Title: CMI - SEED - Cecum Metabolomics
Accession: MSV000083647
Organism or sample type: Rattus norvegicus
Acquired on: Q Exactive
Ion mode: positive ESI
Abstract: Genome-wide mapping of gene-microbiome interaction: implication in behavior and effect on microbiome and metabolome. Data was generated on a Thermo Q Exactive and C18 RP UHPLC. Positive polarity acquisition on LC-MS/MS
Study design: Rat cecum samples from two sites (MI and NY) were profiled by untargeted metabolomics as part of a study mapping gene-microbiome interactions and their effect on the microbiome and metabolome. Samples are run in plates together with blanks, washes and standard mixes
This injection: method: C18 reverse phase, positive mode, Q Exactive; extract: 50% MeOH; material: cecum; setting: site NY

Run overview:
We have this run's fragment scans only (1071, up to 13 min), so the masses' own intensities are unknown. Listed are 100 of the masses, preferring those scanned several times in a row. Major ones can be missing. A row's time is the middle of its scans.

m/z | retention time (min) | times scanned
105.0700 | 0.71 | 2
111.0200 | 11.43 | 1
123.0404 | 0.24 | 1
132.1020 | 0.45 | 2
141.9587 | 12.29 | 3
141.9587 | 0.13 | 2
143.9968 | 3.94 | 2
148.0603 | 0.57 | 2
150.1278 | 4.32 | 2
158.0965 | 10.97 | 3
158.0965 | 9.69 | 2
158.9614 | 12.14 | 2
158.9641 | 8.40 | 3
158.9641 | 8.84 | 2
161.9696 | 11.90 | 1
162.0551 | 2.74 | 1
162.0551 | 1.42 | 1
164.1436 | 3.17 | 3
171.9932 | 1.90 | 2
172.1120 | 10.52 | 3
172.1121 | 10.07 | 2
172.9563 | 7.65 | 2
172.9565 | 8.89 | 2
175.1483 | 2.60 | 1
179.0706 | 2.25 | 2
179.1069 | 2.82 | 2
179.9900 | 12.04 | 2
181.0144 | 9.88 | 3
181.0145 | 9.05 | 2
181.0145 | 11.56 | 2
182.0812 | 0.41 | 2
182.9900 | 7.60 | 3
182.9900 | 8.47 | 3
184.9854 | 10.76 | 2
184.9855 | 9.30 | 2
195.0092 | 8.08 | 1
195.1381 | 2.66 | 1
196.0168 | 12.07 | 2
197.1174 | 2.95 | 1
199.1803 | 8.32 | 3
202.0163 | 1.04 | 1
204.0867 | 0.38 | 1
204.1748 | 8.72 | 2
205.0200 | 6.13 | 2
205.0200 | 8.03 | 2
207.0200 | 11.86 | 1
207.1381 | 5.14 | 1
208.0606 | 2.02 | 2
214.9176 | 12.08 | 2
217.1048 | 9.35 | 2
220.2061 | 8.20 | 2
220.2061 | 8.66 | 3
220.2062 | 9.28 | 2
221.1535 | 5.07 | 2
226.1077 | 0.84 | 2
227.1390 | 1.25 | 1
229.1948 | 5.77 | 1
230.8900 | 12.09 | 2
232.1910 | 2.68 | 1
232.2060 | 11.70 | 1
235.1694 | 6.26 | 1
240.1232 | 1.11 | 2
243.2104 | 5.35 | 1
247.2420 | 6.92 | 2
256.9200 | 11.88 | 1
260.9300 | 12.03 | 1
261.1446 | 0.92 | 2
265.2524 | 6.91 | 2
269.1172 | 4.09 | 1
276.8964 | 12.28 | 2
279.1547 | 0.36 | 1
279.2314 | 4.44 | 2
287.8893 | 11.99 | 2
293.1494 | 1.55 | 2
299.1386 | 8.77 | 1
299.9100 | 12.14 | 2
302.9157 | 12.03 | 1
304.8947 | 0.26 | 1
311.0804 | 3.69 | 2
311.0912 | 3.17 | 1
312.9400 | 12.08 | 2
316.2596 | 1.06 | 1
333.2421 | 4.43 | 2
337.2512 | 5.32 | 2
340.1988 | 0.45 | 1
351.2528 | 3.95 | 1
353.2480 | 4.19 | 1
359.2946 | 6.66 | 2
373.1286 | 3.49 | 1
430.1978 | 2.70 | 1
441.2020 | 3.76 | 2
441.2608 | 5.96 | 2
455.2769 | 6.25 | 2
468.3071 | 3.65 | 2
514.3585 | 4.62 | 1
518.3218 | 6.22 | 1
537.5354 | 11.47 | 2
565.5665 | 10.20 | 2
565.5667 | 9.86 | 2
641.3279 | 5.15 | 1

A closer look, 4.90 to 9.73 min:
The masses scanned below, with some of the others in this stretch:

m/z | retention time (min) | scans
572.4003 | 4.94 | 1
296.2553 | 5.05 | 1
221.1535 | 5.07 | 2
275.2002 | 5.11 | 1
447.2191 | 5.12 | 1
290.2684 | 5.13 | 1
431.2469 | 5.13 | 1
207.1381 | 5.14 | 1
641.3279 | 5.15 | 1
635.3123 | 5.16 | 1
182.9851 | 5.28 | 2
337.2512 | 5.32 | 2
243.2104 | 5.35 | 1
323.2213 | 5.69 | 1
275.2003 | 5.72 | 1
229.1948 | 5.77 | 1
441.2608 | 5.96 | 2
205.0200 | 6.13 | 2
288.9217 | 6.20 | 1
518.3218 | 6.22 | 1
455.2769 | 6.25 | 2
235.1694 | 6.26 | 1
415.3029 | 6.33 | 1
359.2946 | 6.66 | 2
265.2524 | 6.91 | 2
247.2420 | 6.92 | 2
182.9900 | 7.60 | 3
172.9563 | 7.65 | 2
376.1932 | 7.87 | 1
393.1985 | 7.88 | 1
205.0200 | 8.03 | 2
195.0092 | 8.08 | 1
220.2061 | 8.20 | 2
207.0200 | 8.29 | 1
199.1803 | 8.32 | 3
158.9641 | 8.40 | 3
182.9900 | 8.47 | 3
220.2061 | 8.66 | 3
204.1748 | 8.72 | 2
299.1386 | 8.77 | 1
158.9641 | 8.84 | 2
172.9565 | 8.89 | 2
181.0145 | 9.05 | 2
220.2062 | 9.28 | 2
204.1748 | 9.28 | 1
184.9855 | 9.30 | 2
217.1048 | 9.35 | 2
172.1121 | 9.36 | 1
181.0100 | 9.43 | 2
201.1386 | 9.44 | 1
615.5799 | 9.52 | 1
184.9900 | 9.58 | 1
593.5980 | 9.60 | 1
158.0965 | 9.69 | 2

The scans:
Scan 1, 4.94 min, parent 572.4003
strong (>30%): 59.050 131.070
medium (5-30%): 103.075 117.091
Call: C27H58NO11+; most likely C27H54O11 as [M+NH4]+. No structure assigned.
Peak assignments:
- 59.050 C3H7O+
- 103.075 C5H11O2+
- 117.091 C6H13O2+
- 131.070 C6H11O3+
Ranked candidates for C27H54O11 [M+NH4]+:
- CC(O)COC(C)COC(C)COC(C)COC(C)COC(C)COC(C)COC(C)COC(C)C(=O)O (in silico) (0.10)
- CC(O)COC(C)COC(C)COC(C)C(=O)OC(C)COC(C)COC(C)COC(C)COC(C)CO (0.08)
- CC(O)COC(C)COC(C)COC(C)COC(C)COC(C)COC(C)COC(C)COCCC(=O)O (0.07)
- none of these (0.75)

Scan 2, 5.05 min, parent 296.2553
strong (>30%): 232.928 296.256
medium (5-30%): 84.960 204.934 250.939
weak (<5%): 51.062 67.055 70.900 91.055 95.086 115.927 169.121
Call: Likely inorganic or metal-containing ion.

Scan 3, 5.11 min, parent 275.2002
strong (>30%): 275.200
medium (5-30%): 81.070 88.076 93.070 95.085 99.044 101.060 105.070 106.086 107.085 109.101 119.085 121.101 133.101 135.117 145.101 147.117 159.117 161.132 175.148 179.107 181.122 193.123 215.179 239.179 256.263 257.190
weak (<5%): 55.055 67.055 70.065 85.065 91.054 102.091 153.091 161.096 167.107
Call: Neutral losses: H2O to 257.190, 2 H2O to 239.179, C2H4O2 to 215.179. Fragments with one fitting formula: 167.107 C10H15O2+, 161.132 C12H17+, 159.117 C12H15+, 147.117 C11H15+, 145.101 C11H13+, 135.117 C10H15+, 133.101 C10H13+, 121.101 C9H13+, 119.085 C9H11+, 109.101 C8H13+, 107.085 C8H11+, 105.070 C8H9+, 101.060 C5H9O2+, 99.044 C5H7O2+, 95.085 C7H11+, 93.070 C7H9+, 91.054 C7H7+, 85.065 C5H9O+, 81.070 C6H9+, 70.065 C4H8N+, 67.055 C5H7+, 55.055 C4H7+. Commonly read as 91.054 (benzyl or tropylium), 70.065 (proline immonium), though other structures fit.

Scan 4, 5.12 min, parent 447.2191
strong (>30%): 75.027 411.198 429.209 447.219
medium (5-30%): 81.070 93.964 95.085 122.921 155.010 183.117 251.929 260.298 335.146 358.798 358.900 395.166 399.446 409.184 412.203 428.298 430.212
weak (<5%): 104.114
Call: Neutral losses: H2O to 429.209, 2 H2O to 411.198. Tentative formulas, best first: C25H35O5S+ 0.55. Assuming C25H35O5S+: fragments: 429.209 C25H33O4S+, 411.198 C25H31O3S+, 395.166 C24H27O3S+, 335.146 C22H23OS+, 183.117 C14H15+, 95.085 C7H11+, 81.070 C6H9+, 75.027 C3H7S+.

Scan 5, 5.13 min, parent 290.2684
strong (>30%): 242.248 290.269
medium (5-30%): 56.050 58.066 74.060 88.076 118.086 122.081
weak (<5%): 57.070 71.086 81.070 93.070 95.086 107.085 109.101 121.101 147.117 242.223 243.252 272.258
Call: C16H36NO3+; most likely C16H35NO3 as [M+H]+. No structure assigned.
Peak assignments:
- 56.050 C3H6N+
- 57.070 C4H9+
- 58.066 C3H8N+
- 71.086 C5H11+
- 74.060 C3H8NO+
- 88.076 C4H10NO+
- 118.086 C5H12NO2+
- 122.081 C4H12NO3+
- 147.117 C11H15+
- 242.248 C15H32NO+
- 272.258 C16H34NO2+
- 290.269 C16H36NO3+ precursor
Ranked candidates for C16H35NO3 [M+H]+:
- N,N-bis(2-hydroxyethyl)dodecan-1-amine oxide, CCCCCCCCCCCC[N+]([O-])(CCO)CCO (0.49)
- none of these (0.51)

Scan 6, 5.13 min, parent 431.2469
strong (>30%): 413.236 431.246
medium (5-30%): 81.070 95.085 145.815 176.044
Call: Neutral losses: H2O to 413.236. Fragments with one fitting formula: 95.085 C7H11+, 81.070 C6H9+.

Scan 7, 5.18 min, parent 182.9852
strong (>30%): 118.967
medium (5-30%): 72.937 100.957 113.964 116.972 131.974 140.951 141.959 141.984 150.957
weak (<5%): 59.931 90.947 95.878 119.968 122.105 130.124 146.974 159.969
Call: Likely inorganic or metal-containing ion.

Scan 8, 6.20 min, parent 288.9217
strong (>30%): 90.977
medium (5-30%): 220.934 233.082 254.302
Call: Likely inorganic or metal-containing ion.

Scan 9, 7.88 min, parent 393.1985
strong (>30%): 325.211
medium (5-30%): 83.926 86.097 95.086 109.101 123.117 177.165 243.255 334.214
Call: Fragments with one fitting formula: 123.117 C9H15+, 109.101 C8H13+, 95.086 C7H11+, 86.097 C5H12N+.

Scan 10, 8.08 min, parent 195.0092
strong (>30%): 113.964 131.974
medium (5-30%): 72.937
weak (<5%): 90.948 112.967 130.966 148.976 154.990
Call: Likely inorganic or metal-containing ion.

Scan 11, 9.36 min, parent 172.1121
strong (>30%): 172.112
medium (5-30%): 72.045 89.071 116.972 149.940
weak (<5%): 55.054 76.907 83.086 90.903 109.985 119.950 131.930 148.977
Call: Ion formula probably C12H14N+. Another ion of the same compound would help confirm this.

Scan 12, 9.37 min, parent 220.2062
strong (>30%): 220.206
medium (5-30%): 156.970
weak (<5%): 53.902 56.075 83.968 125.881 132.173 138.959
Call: Composition C15H26N+; not identified further. This scan alone may not settle the call.

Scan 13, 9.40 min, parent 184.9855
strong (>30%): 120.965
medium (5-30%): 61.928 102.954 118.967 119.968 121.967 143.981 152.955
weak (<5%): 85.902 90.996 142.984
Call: Likely inorganic or metal-containing ion.

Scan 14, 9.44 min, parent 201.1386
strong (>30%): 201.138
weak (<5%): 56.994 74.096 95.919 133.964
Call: Ion formula probably C13H17N2+.

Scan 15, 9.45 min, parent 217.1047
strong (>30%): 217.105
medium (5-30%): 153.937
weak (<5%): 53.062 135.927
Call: Likely inorganic or metal-containing ion. This scan alone may not settle the call.

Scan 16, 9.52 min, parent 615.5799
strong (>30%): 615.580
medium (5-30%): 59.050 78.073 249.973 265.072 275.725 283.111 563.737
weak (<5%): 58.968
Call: Composition C38H76N2NaO2+; not identified further. Another ion of the same compound would help confirm this.

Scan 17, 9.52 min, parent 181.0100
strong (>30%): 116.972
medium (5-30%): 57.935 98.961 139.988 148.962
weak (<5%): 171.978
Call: Likely inorganic or metal-containing ion.

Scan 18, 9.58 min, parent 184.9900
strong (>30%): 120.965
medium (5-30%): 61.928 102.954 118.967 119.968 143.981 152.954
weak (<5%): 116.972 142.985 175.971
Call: Likely inorganic or metal-containing ion.

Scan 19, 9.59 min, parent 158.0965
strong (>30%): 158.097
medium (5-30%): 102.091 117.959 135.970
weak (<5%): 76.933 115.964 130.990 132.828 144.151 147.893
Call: Likely inorganic or metal-containing ion.

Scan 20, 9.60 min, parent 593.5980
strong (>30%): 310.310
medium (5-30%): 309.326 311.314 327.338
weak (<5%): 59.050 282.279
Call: [M+H]+ of C38H76N2O2; probably CCCCCCCCCCCCCCCCCC(=O)NCCNC(=O)CCCCCCCCCCCCCCCCC or a near isomer.
Peak assignments:
- 309.326 C20H41N2+
- 310.310 C20H40NO+
- 327.338 C20H43N2O+

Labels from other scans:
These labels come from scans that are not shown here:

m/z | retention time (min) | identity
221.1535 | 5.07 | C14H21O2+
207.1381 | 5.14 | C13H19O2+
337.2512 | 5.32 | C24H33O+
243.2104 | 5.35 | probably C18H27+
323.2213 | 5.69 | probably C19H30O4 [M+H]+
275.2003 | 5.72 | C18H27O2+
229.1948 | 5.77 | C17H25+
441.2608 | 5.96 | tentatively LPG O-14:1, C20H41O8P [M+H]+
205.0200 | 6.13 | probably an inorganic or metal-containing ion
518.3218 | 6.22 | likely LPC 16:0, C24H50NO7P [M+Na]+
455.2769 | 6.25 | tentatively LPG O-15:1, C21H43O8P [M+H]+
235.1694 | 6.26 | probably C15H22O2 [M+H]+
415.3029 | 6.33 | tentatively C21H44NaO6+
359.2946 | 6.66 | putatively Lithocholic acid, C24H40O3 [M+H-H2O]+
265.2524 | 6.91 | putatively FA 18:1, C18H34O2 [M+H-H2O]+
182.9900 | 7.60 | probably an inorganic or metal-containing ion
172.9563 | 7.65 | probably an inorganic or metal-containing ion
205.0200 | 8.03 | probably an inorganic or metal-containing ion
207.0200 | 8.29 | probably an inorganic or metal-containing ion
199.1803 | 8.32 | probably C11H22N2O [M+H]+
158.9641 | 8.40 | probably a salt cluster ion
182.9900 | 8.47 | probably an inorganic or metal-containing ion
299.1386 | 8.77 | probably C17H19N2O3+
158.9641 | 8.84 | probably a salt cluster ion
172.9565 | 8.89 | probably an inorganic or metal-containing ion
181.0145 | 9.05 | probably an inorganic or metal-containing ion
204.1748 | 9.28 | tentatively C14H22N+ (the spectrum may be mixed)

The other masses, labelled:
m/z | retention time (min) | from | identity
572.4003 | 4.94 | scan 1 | probably C27H54O11 [M+NH4]+
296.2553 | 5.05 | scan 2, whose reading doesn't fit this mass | no label
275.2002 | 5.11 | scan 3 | no label
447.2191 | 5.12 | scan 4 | no label
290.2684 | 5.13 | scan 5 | probably C16H35NO3 [M+H]+
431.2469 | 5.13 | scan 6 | no label
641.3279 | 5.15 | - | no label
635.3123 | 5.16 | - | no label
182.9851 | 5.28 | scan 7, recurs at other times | probably an inorganic or metal-containing ion (perhaps background, or a peak's tail)
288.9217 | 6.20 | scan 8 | probably an inorganic or metal-containing ion
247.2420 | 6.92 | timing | probably [M+H-2H2O]+ of the molecule that gives 265.2524 (putatively FA 18:1)
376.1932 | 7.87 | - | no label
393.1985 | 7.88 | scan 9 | no label
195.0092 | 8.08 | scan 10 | probably an inorganic or metal-containing ion
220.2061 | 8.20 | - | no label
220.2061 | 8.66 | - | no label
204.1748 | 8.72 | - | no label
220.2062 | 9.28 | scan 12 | probably C15H26N+
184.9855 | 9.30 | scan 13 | probably an inorganic or metal-containing ion
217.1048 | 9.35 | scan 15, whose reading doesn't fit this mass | no label
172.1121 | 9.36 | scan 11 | tentatively C12H14N+
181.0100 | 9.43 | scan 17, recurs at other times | probably an inorganic or metal-containing ion (perhaps background, or a peak's tail)
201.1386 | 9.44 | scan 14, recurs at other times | tentatively C13H17N2+ (perhaps background, or a peak's tail)
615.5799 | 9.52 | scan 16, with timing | probably [M+Na]+ of the molecule that gives 593.5980 (C38H76N2O2), usually a lab contaminant
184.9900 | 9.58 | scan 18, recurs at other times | probably an inorganic or metal-containing ion (perhaps background, or a peak's tail)
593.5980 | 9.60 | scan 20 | likely CCCCCCCCCCCCCCCCCC(=O)NCCNC(=O)CCCCCCCCCCCCCCCCC or an isomer, C38H76N2O2 [M+H]+, usually a lab contaminant
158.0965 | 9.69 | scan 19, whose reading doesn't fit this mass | no label

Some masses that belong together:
- At 6.91 min, 2 masses probably come from one molecule, putatively FA 18:1 (C18H34O2): 265.2524 [M+H-H2O]+ and 247.2420 [M+H-2H2O]+.
- At 9.60 min, 2 masses probably come from one molecule, likely CCCCCCCCCCCCCCCCCC(=O)NCCNC(=O)CCCCCCCCCCCCCCCCC or an isomer (C38H76N2O2), usually a lab contaminant: 593.5980 [M+H]+ and 615.5799 [M+Na]+.